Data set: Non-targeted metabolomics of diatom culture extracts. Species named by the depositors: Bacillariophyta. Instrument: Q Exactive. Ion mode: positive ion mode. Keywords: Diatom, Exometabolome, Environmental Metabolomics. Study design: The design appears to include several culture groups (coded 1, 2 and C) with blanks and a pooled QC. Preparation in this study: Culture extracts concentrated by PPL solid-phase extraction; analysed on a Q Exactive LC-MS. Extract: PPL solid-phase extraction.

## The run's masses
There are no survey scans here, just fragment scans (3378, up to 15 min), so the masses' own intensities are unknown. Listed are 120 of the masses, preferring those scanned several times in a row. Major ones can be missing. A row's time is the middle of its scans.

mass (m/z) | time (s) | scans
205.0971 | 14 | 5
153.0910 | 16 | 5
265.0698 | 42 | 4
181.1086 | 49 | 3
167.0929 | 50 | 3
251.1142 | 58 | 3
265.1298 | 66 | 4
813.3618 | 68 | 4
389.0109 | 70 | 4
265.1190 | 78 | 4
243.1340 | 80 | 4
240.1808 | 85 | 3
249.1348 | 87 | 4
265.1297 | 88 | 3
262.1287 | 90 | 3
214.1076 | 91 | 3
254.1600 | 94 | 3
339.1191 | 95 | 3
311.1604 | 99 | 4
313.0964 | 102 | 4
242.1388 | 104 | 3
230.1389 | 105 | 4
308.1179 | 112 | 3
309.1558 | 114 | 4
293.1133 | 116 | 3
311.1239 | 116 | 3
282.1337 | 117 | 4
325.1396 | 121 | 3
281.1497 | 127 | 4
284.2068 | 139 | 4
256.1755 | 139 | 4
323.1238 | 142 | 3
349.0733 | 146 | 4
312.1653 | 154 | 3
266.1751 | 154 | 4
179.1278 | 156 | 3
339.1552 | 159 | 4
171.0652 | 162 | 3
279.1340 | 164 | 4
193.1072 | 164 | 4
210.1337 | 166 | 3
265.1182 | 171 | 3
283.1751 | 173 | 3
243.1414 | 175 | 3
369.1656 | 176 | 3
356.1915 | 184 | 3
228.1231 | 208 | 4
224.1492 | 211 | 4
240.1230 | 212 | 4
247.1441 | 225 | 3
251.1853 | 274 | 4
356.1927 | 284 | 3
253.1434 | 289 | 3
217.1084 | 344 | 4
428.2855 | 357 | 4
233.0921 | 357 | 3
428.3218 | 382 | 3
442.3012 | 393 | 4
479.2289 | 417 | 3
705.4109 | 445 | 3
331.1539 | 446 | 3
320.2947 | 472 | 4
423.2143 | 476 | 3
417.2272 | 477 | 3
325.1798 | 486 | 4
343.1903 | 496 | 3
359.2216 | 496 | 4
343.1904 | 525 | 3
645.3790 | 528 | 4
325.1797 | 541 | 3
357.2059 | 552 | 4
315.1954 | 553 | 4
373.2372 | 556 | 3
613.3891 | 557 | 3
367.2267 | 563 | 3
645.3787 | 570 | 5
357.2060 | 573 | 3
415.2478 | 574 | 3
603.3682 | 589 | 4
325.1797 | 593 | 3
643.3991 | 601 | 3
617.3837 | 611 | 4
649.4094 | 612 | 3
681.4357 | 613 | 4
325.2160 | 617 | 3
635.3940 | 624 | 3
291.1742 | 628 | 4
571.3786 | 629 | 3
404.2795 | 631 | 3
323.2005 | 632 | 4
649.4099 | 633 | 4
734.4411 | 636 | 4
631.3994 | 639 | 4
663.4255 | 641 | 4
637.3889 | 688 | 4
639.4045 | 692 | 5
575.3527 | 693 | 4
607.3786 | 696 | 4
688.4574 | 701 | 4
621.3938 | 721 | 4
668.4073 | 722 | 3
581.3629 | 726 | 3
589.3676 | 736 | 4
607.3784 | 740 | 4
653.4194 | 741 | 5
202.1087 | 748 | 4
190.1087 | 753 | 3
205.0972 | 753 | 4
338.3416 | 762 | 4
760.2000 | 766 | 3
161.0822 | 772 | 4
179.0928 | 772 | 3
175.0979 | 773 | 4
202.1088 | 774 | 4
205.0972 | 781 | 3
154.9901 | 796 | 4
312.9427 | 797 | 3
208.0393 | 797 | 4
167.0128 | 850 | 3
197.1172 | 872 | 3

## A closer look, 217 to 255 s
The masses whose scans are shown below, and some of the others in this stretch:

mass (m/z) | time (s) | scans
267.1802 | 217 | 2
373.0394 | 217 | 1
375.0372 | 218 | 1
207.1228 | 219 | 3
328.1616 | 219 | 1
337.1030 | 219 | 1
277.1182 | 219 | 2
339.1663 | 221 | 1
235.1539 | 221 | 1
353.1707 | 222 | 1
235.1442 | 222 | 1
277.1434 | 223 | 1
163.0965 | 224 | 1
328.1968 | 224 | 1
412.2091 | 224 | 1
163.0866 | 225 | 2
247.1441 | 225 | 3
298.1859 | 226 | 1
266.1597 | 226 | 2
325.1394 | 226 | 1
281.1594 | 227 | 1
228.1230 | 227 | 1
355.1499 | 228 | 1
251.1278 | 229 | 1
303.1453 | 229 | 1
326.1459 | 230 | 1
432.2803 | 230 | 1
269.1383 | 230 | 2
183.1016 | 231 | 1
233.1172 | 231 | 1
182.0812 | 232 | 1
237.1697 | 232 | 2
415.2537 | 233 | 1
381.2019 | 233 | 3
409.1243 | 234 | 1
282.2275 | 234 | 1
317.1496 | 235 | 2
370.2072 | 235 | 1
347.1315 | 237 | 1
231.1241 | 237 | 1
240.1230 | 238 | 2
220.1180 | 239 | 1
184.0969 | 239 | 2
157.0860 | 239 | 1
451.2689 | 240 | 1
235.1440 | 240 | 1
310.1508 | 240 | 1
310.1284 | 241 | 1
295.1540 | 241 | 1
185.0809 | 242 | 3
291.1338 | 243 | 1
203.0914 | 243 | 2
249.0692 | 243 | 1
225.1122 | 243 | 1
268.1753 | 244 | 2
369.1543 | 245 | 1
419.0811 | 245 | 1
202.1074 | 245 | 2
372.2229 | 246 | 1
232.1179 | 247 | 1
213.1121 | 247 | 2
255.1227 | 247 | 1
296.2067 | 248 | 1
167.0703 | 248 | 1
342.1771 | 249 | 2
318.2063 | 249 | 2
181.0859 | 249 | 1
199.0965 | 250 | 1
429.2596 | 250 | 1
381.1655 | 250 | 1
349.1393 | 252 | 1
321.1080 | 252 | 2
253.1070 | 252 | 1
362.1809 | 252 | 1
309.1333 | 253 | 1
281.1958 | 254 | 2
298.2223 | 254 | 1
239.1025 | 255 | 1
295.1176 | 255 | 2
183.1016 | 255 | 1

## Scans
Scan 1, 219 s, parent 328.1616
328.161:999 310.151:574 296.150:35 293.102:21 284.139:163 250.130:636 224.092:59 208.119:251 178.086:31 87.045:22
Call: Best ion formula, uncertain: C13H22N5O5+.
Peak formulas, by exact mass:
- 178.086 C10H12NO2+ (loss of C3H10N4O3)
- 208.119 C9H14N5O+ (loss of C4H8O4)
- 224.092 C11H14NO4+ (loss of C2H8N4O)
- 250.130 C11H16N5O2+ (loss of C2H6O3)
- 310.151 C13H20N5O4+ (loss of H2O)
- 328.161 C13H22N5O5+ (precursor)

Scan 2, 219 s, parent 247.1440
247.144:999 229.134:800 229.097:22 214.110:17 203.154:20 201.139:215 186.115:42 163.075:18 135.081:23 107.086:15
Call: The ion is C14H19N2O2+.
Peak formulas, by exact mass:
- 201.139 C13H17N2+ (loss of CH2O2)
- 229.134 C14H17N2O+ (loss of H2O)
- 247.144 C14H19N2O2+ (precursor)

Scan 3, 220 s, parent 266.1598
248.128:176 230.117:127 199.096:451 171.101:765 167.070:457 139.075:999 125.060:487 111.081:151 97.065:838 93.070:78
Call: Likely formula C11H20O6 ([M+NH4]+, ion C11H24NO6+).
Peak formulas, by exact mass:
- 93.070 C7H9+
- 97.065 C6H9O+
- 111.081 C7H11O+
- 125.060 C7H9O2+
- 139.075 C8H11O2+
- 167.070 C9H11O3+
- 171.101 C9H15O3+
- 199.096 C10H15O4+

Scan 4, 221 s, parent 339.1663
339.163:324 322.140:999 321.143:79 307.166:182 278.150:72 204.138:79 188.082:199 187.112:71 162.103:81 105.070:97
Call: The ion is C15H23N4O5+.
Peak formulas, by exact mass:
- 105.070 C8H9+
- 162.103 C9H12N3+ (loss of C6H11NO5)
- 187.112 C13H15O+ (loss of C2H8N4O4)
- 188.082 C10H10N3O+ (loss of C5H13NO4)
- 204.138 C13H18NO+ (loss of C2H5N3O4)
- 278.150 C14H20N3O3+ (loss of CH3NO2)
- 322.140 C15H20N3O5+ (loss of NH3)
- 339.163 C15H23N4O5+ (precursor)

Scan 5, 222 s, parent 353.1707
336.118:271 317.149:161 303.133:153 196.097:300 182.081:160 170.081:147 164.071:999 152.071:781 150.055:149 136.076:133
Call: Best ion formula, uncertain: C17H25N2O6+.
Peak formulas, by exact mass:
- 136.076 C8H10NO+
- 150.055 C8H8NO2+
- 152.071 C8H10NO2+
- 164.071 C9H10NO2+ (loss of C8H15NO4)
- 170.081 C8H12NO3+ (loss of C9H13NO3)
- 182.081 C9H12NO3+ (loss of C8H13NO3)
- 196.097 C10H14NO3+ (loss of C7H11NO3)
- 303.133 C16H19N2O4+

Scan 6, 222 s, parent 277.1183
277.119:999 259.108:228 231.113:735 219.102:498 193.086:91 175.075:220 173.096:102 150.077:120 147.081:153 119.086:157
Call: The ion is C14H17N2O4+.
Peak formulas, by exact mass:
- 119.086 C9H11+ (loss of C5H6N2O4)
- 147.081 C10H11O+ (loss of C4H6N2O3)
- 173.096 C12H13O+ (loss of C2H4N2O3)
- 175.075 C11H11O2+ (loss of C3H6N2O2)
- 193.086 C11H13O3+ (loss of C3H4N2O)
- 219.102 C13H15O3+ (loss of CH2N2O)
- 231.113 C13H15N2O2+ (loss of CH2O2)
- 259.108 C14H15N2O3+ (loss of H2O)
- 277.119 C14H17N2O4+ (precursor)

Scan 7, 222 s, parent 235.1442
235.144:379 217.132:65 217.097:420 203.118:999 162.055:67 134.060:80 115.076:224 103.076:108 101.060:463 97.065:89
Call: The ion is C13H19N2O2+.
Peak formulas, by exact mass:
- 97.065 C6H9O+ (loss of C7H10N2O)
- 101.060 C5H9O2+ (loss of C8H10N2)
- 103.076 C5H11O2+ (loss of C8H8N2)
- 115.076 C6H11O2+ (loss of C7H8N2)
- 134.060 C8H8NO+ (loss of C5H11NO)
- 162.055 C9H8NO2+ (loss of C4H11N)
- 203.118 C12H15N2O+ (loss of CH4O)
- 235.144 C13H19N2O2+ (precursor)

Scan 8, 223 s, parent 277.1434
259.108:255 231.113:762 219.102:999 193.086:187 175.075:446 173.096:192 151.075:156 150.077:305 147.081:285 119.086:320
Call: The ion is C16H21O4+.
Peak formulas, by exact mass:
- 119.086 C9H11+ (loss of C7H10O4)
- 147.081 C10H11O+ (loss of C6H10O3)
- 151.075 C9H11O2+ (loss of C7H10O2)
- 173.096 C12H13O+ (loss of C4H8O3)
- 175.075 C11H11O2+ (loss of C5H10O2)
- 193.086 C11H13O3+ (loss of C5H8O)
- 219.102 C13H15O3+ (loss of C3H6O)

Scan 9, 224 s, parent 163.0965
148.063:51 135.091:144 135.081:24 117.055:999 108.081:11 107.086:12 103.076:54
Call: Likely formula C7H14O4 ([M+H]+, ion C7H15O4+).
Peak formulas, by exact mass:
- 103.076 C5H11O2+ (loss of C2H4O2)
- 117.055 C5H9O3+ (loss of C2H6O)

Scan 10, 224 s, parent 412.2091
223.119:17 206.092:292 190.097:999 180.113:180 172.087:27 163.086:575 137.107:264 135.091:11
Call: By mass alone: 163.086 C9H11N2O+, 137.107 C8H13N2+. Formula candidates: C20H26N7O3+, score 0.22. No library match.

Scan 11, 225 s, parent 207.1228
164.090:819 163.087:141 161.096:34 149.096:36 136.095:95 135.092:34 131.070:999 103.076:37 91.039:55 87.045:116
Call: Likely formula C9H18O5 ([M+H]+, ion C9H19O5+).
Peak formulas, by exact mass:
- 87.045 C4H7O2+ (loss of C5H12O3)
- 91.039 C3H7O3+ (loss of C6H12O2)
- 131.070 C6H11O3+ (loss of C3H8O2)

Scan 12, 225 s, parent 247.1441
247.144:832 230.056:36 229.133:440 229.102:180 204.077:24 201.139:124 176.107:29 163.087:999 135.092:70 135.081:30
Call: The ion is C14H19N2O2+.
Peak formulas, by exact mass:
- 163.087 C9H11N2O+ (loss of C5H8O)
- 201.139 C13H17N2+ (loss of CH2O2)
- 229.133 C14H17N2O+ (loss of H2O)
- 247.144 C14H19N2O2+ (precursor)

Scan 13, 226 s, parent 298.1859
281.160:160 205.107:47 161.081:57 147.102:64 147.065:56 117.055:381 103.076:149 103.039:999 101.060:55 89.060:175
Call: Likely formula C12H24O7 ([M+NH4]+, ion C12H28NO7+).
Peak formulas, by exact mass:
- 89.060 C4H9O2+
- 101.060 C5H9O2+
- 103.039 C4H7O3+
- 103.076 C5H11O2+ (loss of C7H17NO5)
- 117.055 C5H9O3+
- 147.065 C6H11O4+
- 147.102 C7H15O3+ (loss of C5H13NO4)
- 161.081 C7H13O4+
- 205.107 C9H17O5+
- 281.160 C12H25O7+ (loss of NH3)

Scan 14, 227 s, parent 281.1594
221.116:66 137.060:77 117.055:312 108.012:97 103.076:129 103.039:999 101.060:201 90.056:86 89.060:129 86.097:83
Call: Appears at about the same time as scan 13, and the two masses fit one molecule, C12H24O7, as [M+NH4]+ there and [M+H]+ here. That would make the ion C12H25O7+.
Peak formulas, by exact mass:
- 89.060 C4H9O2+ (loss of C8H16O5)
- 101.060 C5H9O2+ (loss of C7H16O5)
- 103.039 C4H7O3+ (loss of C8H18O4)
- 103.076 C5H11O2+ (loss of C7H14O5)
- 117.055 C5H9O3+ (loss of C7H16O4)
- 137.060 C8H9O2+

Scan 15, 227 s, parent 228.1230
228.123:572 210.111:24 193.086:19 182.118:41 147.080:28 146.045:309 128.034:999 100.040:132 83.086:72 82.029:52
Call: The ion is C11H18NO4+.
Peak formulas, by exact mass:
- 82.029 C4H4NO+ (loss of C7H14O3)
- 83.086 C6H11+ (loss of C5H7NO4)
- 100.040 C4H6NO2+ (loss of C7H12O2)
- 128.034 C5H6NO3+ (loss of C6H12O)
- 146.045 C5H8NO4+ (loss of C6H10)
- 182.118 C10H16NO2+ (loss of CH2O2)
- 228.123 C11H18NO4+ (precursor)

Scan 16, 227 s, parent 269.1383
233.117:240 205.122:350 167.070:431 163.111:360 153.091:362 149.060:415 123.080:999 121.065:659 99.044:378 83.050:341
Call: The ion is C14H21O5+.
Peak formulas, by exact mass:
- 83.050 C5H7O+ (loss of C9H14O4)
- 99.044 C5H7O2+ (loss of C9H14O3)
- 121.065 C8H9O+ (loss of C6H12O4)
- 149.060 C9H9O2+ (loss of C5H12O3)
- 153.091 C9H13O2+ (loss of C5H8O3)
- 163.111 C11H15O+ (loss of C3H6O4)
- 167.070 C9H11O3+ (loss of C5H10O2)
- 205.122 C13H17O2+ (loss of CH2O2 + H2O)
- 233.117 C14H17O3+ (loss of 2 H2O)

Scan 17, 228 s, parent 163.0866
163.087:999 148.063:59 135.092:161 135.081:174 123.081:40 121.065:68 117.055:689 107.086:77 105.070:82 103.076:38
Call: Likely formula C9H10N2O ([M+H]+, ion C9H11N2O+).

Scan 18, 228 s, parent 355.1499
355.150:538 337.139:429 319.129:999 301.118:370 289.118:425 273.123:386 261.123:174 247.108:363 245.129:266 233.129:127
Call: Likely formula C16H22N2O7 ([M+H]+, ion C16H23N2O7+).
Peak formulas, by exact mass:
- 233.129 C13H17N2O2+ (loss of C3H6O5)
- 245.129 C14H17N2O2+ (loss of C2H6O5)
- 247.108 C13H15N2O3+ (loss of C3H8O4)
- 261.123 C14H17N2O3+ (loss of C2H6O4)
- 273.123 C15H17N2O3+
- 289.118 C15H17N2O4+
- 301.118 C16H17N2O4+ (loss of 3 H2O)
- 319.129 C16H19N2O5+ (loss of 2 H2O)
- 337.139 C16H21N2O6+ (loss of H2O)
- 355.150 C16H23N2O7+ (precursor)

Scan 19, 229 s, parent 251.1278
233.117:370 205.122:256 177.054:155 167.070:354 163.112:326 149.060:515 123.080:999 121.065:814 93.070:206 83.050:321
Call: Likely formula C14H18O4 ([M+H]+, ion C14H19O4+).
Peak formulas, by exact mass:
- 83.050 C5H7O+ (loss of C9H12O3)
- 93.070 C7H9+ (loss of C7H10O4)
- 121.065 C8H9O+ (loss of C6H10O3)
- 149.060 C9H9O2+ (loss of C5H10O2)
- 163.112 C11H15O+ (loss of C3H4O3)
- 167.070 C9H11O3+ (loss of C5H8O)
- 177.054 C10H9O3+ (loss of C4H10O)
- 205.122 C13H17O2+ (loss of CH2O2)
- 233.117 C14H17O3+ (loss of H2O)

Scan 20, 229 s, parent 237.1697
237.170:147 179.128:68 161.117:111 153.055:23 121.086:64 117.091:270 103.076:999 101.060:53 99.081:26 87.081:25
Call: Likely formula C11H24O5 ([M+H]+, ion C11H25O5+). Likely class: Organooxygen compounds.
Candidates for C11H24O5 [M+H]+, with the chance of each:
- CC(O)COC(C)COC(C)COCCO, p=29%
- CC(CO)OCC(C)OCC(C)OCCO (in silico), p=6%
- none of these, p=65%
Peak formulas, by exact mass:
- 101.060 C5H9O2+
- 103.076 C5H11O2+ (loss of C6H14O3)
- 117.091 C6H13O2+ (loss of C5H12O3)
- 161.117 C8H17O3+ (loss of C3H8O2)
- 179.128 C8H19O4+ (loss of C3H6O)
- 237.170 C11H25O5+ (precursor)

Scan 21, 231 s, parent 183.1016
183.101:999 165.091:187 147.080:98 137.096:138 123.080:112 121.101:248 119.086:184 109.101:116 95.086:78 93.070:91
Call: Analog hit: Loliolide | CC1(C)CC(O)CC2(C)OC(=O)C=C12 | [M+H]+ | delta -14.0157 | -CH2. So [M+H]+ of C10H14O3. Reads as one CH2 fewer (demethylated form or lower homolog). The link is tentative.
Peak formulas, by exact mass:
- 93.070 C7H9+ (loss of C3H6O3)
- 95.086 C7H11+ (loss of C3H4O3)
- 109.101 C8H13+ (loss of C2H2O3)
- 119.086 C9H11+ (loss of CH2O2 + H2O)
- 137.096 C9H13O+ (loss of CH2O2)
- 147.080 C10H11O+ (loss of 2 H2O)
- 165.091 C10H13O2+ (loss of H2O)
- 183.101 C10H15O3+ (precursor)

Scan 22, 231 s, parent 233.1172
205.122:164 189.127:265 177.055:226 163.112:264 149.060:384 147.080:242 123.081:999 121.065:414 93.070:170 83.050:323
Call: The ion is C14H17O3+.
Peak formulas, by exact mass:
- 83.050 C5H7O+ (loss of C9H10O2)
- 93.070 C7H9+ (loss of C7H8O3)
- 121.065 C8H9O+ (loss of C6H8O2)
- 147.080 C10H11O+ (loss of C4H6O2)
- 149.060 C9H9O2+ (loss of C5H8O)
- 163.112 C11H15O+ (loss of C3H2O2)
- 177.055 C10H9O3+ (loss of C4H8)
- 189.127 C13H17O+ (loss of CO2)
- 205.122 C13H17O2+ (loss of CO)

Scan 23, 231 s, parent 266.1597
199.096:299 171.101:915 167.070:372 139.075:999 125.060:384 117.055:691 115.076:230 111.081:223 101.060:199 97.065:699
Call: Likely formula C11H20O6 ([M+NH4]+, ion C11H24NO6+).
Peak formulas, by exact mass:
- 97.065 C6H9O+
- 101.060 C5H9O2+ (loss of C6H15NO4)
- 111.081 C7H11O+
- 115.076 C6H11O2+ (loss of C5H13NO4)
- 117.055 C5H9O3+ (loss of C6H15NO3)
- 125.060 C7H9O2+
- 139.075 C8H11O2+
- 167.070 C9H11O3+
- 171.101 C9H15O3+
- 199.096 C10H15O4+

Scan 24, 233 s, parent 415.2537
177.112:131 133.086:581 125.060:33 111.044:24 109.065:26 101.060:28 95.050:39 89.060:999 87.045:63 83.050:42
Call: Likely Nonaethylene glycol, OCCOCCOCCOCCOCCOCCOCCOCCOCCO (C18H38O10, [M+H]+). Likely class: Organooxygen compounds.
Candidates for C18H38O10 [M+H]+, with the chance of each:
- Nonaethylene glycol, OCCOCCOCCOCCOCCOCCOCCOCCOCCO, p=89%
- none of these, p=11%
Peak formulas, by exact mass:
- 83.050 C5H7O+
- 87.045 C4H7O2+
- 89.060 C4H9O2+
- 177.112 C8H17O4+

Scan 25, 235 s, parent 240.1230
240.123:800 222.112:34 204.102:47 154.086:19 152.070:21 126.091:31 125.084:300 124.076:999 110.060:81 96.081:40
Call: The ion is C12H18NO4+.
Peak formulas, by exact mass:
- 96.081 C6H10N+ (loss of C6H8O4)
- 110.060 C6H8NO+ (loss of C6H10O3)
- 124.076 C7H10NO+ (loss of C5H8O3)
- 204.102 C12H14NO2+ (loss of 2 H2O)
- 240.123 C12H18NO4+ (precursor)

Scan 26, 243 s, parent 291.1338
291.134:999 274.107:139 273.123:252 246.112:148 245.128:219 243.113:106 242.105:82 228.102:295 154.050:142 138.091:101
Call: Likely formula C15H18N2O4 ([M+H]+, ion C15H19N2O4+).
Peak formulas, by exact mass:
- 138.091 C8H12NO+ (loss of C7H7NO3)
- 154.050 C7H8NO3+ (loss of C8H11NO)
- 228.102 C14H14NO2+ (loss of CH5NO2)
- 242.105 C14H14N2O2+•
- 243.113 C14H15N2O2+ (loss of CH4O2)
- 245.128 C14H17N2O2+ (loss of CH2O2)
- 246.112 C14H16NO3+ (loss of CH3NO)
- 273.123 C15H17N2O3+ (loss of H2O)
- 274.107 C15H16NO4+ (loss of NH3)
- 291.134 C15H19N2O4+ (precursor)

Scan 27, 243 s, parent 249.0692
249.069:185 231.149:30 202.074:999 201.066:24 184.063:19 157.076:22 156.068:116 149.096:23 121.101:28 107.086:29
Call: C12H13N2O2S+ fits the precursor's mass; [M+H]+ of C12H12N2O2S. Structure not assigned.
Peak formulas, by exact mass:
- 156.068 C10H8N2+•
- 202.074 C11H10N2O2+•
- 249.069 C12H13N2O2S+ (precursor)

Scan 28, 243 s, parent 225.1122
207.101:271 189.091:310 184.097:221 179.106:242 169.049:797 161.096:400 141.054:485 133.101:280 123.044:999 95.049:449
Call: The ion is C12H17O4+.
Peak formulas, by exact mass:
- 95.049 C6H7O+ (loss of C6H10O3)
- 123.044 C7H7O2+ (loss of C5H10O2)
- 141.054 C7H9O3+ (loss of C5H8O)
- 161.096 C11H13O+ (loss of CH2O2 + H2O)
- 169.049 C8H9O4+ (loss of C4H8)
- 179.106 C11H15O2+ (loss of CH2O2)
- 189.091 C12H13O2+ (loss of 2 H2O)
- 207.101 C12H15O3+ (loss of H2O)

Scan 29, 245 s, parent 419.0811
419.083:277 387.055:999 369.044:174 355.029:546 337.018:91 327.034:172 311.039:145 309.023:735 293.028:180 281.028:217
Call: Losses from the precursor: CH4O to 387.055. Formula candidates: C10H20N4O12P+, score 0.11. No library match.

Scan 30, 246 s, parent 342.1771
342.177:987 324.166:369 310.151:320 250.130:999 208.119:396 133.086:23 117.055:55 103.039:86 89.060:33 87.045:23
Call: Best ion formula, uncertain: C14H24N5O5+.
Peak formulas, by exact mass:
- 103.039 C4H7O3+
- 117.055 C5H9O3+
- 250.130 C11H16N5O2+ (loss of C3H8O3)
- 310.151 C13H20N5O4+ (loss of CH4O)
- 324.166 C14H22N5O4+ (loss of H2O)
- 342.177 C14H24N5O5+ (precursor)

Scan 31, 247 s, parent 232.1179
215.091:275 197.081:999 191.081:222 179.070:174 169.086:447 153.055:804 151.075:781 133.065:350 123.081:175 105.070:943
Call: Likely formula C10H14O5 ([M+NH4]+, ion C10H18NO5+).
Peak formulas, by exact mass:
- 105.070 C8H9+
- 133.065 C9H9O+
- 151.075 C9H11O2+
- 153.055 C8H9O3+
- 169.086 C9H13O3+ (loss of CH5NO2)
- 179.070 C10H11O3+ (loss of 2 H2O + NH3)
- 197.081 C10H13O4+ (loss of H2O + NH3)
- 215.091 C10H15O5+ (loss of NH3)

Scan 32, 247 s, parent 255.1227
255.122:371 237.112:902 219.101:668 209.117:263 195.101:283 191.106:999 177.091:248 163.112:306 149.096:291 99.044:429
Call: Likely formula C13H18O5 ([M+H]+, ion C13H19O5+).
Peak formulas, by exact mass:
- 99.044 C5H7O2+ (loss of C8H12O3)
- 163.112 C11H15O+ (loss of C2H4O4)
- 177.091 C11H13O2+ (loss of C2H6O3)
- 191.106 C12H15O2+ (loss of CH2O2 + H2O)
- 195.101 C11H15O3+ (loss of C2H4O2)
- 209.117 C12H17O3+ (loss of CH2O2)
- 219.101 C13H15O3+ (loss of 2 H2O)
- 237.112 C13H17O4+ (loss of H2O)
- 255.122 C13H19O5+ (precursor)

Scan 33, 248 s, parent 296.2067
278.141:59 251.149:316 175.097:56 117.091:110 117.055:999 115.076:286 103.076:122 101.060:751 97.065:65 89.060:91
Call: Likely formula C13H26O6 ([M+NH4]+, ion C13H30NO6+).
Peak formulas, by exact mass:
- 89.060 C4H9O2+
- 97.065 C6H9O+
- 101.060 C5H9O2+
- 103.076 C5H11O2+ (loss of C8H19NO4)
- 115.076 C6H11O2+
- 117.055 C5H9O3+
- 117.091 C6H13O2+ (loss of C7H17NO4)
- 251.149 C11H23O6+ (loss of C2H7N)

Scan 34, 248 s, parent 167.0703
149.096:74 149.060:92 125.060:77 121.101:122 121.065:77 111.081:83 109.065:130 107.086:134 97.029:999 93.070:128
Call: The ion is C9H11O3+.
Peak formulas, by exact mass:
- 93.070 C7H9+ (loss of C2H2O3)
- 97.029 C5H5O2+ (loss of C4H6O)
- 109.065 C7H9O+ (loss of C2H2O2)
- 111.081 C7H11O+ (loss of C2O2)
- 121.065 C8H9O+ (loss of CH2O2)
- 125.060 C7H9O2+ (loss of C2H2O)
- 149.060 C9H9O2+ (loss of H2O)

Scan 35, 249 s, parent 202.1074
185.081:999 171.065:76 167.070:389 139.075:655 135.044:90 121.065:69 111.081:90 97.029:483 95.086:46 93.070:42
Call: The ion is C9H16NO4+.
Peak formulas, by exact mass:
- 93.070 C7H9+ (loss of C2H7NO4)
- 95.086 C7H11+ (loss of C2H5NO4)
- 97.029 C5H5O2+ (loss of C4H11NO2)
- 111.081 C7H11O+ (loss of C2H5NO3)
- 121.065 C8H9O+
- 135.044 C8H7O2+
- 139.075 C8H11O2+ (loss of CH5NO2)
- 167.070 C9H11O3+ (loss of H2O + NH3)
- 171.065 C8H11O4+ (loss of CH5N)
- 185.081 C9H13O4+ (loss of NH3)

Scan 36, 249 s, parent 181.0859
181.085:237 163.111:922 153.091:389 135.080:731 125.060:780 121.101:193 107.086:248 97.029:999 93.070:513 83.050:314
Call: The ion is C10H13O3+.
Peak formulas, by exact mass:
- 83.050 C5H7O+ (loss of C5H6O2)
- 93.070 C7H9+ (loss of C3H4O3)
- 97.029 C5H5O2+ (loss of C5H8O)
- 107.086 C8H11+ (loss of C2H2O3)
- 125.060 C7H9O2+ (loss of C3H4O)
- 153.091 C9H13O2+ (loss of CO)
- 181.085 C10H13O3+ (precursor)

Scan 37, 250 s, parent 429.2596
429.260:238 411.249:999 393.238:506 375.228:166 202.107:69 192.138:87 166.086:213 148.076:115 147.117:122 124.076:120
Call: Likely formula C21H36N2O7 ([M+H]+, ion C21H37N2O7+).
Peak formulas, by exact mass:
- 124.076 C7H10NO+
- 147.117 C11H15+
- 148.076 C9H10NO+
- 166.086 C9H12NO2+
- 192.138 C12H18NO+
- 202.107 C9H16NO4+
- 375.228 C21H31N2O4+ (loss of 3 H2O)
- 393.238 C21H33N2O5+ (loss of 2 H2O)
- 411.249 C21H35N2O6+ (loss of H2O)
- 429.260 C21H37N2O7+ (precursor)

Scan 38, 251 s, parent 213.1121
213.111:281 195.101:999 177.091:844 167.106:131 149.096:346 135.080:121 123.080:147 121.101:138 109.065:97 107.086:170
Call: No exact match. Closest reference: Loliolide, CC1(C)CC(O)CC2(C)OC(=O)C=C12 ([M+H]+ 197.1172), shifted by +15.9949 (+O). Formula C11H16O4, [M+H]+. Treat the relationship as a lead only.
Peak formulas, by exact mass:
- 107.086 C8H11+ (loss of C3H6O4)
- 109.065 C7H9O+ (loss of C4H8O3)
- 167.106 C10H15O2+ (loss of CH2O2)
- 177.091 C11H13O2+ (loss of 2 H2O)
- 195.101 C11H15O3+ (loss of H2O)
- 213.111 C11H17O4+ (precursor)

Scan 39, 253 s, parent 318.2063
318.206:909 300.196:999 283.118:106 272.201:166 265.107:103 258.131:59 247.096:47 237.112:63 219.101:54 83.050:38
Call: The ion is C19H28NO3+.
Peak formulas, by exact mass:
- 219.101 C13H15O3+ (loss of C6H13N)
- 272.201 C18H26NO+ (loss of CH2O2)
- 300.196 C19H26NO2+ (loss of H2O)
- 318.206 C19H28NO3+ (precursor)

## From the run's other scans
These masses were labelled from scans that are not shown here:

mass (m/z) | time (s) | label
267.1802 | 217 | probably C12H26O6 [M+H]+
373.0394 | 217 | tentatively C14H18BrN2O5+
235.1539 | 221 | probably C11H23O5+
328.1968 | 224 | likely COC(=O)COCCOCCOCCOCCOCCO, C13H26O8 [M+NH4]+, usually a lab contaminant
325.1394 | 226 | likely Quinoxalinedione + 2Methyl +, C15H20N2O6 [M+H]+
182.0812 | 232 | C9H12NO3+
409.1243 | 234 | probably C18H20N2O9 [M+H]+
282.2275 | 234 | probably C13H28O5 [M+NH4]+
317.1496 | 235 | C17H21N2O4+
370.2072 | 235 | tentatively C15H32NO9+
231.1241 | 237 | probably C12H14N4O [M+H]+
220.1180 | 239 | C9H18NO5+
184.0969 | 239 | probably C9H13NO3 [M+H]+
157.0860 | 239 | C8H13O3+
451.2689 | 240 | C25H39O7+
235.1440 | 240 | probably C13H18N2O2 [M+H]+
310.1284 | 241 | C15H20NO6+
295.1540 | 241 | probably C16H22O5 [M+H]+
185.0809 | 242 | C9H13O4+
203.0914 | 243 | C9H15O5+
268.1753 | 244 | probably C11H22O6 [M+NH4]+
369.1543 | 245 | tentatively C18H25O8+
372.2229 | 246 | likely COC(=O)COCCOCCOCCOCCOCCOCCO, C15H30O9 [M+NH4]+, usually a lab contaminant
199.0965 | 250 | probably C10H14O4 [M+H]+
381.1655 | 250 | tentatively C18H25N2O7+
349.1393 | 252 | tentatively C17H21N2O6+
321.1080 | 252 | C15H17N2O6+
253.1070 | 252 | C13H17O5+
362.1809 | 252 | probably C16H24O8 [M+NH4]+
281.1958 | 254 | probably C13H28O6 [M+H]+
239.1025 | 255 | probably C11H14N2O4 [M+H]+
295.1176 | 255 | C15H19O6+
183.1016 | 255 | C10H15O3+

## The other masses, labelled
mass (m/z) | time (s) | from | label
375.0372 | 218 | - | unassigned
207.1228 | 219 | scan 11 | probably C9H18O5 [M+H]+
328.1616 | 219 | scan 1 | tentatively C13H22N5O5+
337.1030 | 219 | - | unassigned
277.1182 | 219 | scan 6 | C14H17N2O4+
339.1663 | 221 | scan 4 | C15H23N4O5+
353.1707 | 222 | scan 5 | tentatively C17H25N2O6+
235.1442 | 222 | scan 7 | C13H19N2O2+
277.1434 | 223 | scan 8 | C16H21O4+
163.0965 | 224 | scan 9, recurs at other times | probably C7H14O4 [M+H]+ (perhaps background, or a peak's tail)
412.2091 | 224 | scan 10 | unassigned
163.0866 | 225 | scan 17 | probably C9H10N2O [M+H]+
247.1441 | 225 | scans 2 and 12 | C14H19N2O2+
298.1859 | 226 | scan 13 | probably C12H24O7 [M+NH4]+
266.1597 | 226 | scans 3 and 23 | probably C11H20O6 [M+NH4]+
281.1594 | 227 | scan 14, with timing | probably [M+H]+ of the molecule that gives 298.1859 (C12H24O7)
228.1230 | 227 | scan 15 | C11H18NO4+
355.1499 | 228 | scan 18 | probably C16H22N2O7 [M+H]+
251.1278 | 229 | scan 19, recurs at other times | probably C14H18O4 [M+H]+ (perhaps background, or a peak's tail)
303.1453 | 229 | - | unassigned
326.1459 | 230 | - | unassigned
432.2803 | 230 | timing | probably [M+NH4]+ of the molecule that gives 415.2537 (likely Nonaethylene glycol), usually a lab contaminant
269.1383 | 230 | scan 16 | C14H21O5+
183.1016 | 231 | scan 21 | probably C10H14O3 [M+H]+
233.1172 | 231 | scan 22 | C14H17O3+
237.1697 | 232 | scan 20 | probably C11H24O5 [M+H]+
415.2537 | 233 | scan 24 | likely Nonaethylene glycol, C18H38O10 [M+H]+, usually a lab contaminant
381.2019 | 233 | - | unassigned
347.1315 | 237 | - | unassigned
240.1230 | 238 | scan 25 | C12H18NO4+
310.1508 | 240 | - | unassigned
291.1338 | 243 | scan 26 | probably C15H18N2O4 [M+H]+
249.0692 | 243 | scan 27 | probably C12H12N2O2S [M+H]+
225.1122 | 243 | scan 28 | C12H17O4+
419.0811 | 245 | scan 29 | unassigned
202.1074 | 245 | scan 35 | C9H16NO4+
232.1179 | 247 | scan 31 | probably C10H14O5 [M+NH4]+
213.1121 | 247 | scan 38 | probably C11H16O4 [M+H]+
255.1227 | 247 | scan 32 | probably C13H18O5 [M+H]+
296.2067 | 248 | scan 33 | probably C13H26O6 [M+NH4]+
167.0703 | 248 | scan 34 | C9H11O3+
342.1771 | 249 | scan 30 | tentatively C14H24N5O5+
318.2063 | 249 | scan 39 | C19H28NO3+
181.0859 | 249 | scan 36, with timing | probably [M+H-H2O]+ of the molecule that gives 199.0965 (C10H14O4)
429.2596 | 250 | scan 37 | probably C21H36N2O7 [M+H]+
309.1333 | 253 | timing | probably [M+H-2H2O]+ of the molecule that gives 362.1809 (C16H24O8)
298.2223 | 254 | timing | probably [M+NH4]+ of the molecule that gives 281.1958 (C13H28O6)

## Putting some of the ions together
- At 226 s, 2 masses probably come from one molecule, C12H24O7: 298.1859 [M+NH4]+ and 281.1594 [M+H]+.
- At 233 s, 2 masses probably come from one molecule, likely Nonaethylene glycol (C18H38O10), usually a lab contaminant: 415.2537 [M+H]+ and 432.2803 [M+NH4]+.
- At 250 s, 2 masses probably come from one molecule, C10H14O4: 199.0965 [M+H]+ and 181.0859 [M+H-H2O]+.
- At 252 s, 2 masses probably come from one molecule, C16H24O8: 362.1809 [M+NH4]+ and 309.1333 [M+H-2H2O]+.
- At 254 s, 2 masses probably come from one molecule, C13H28O6: 281.1958 [M+H]+ and 298.2223 [M+NH4]+.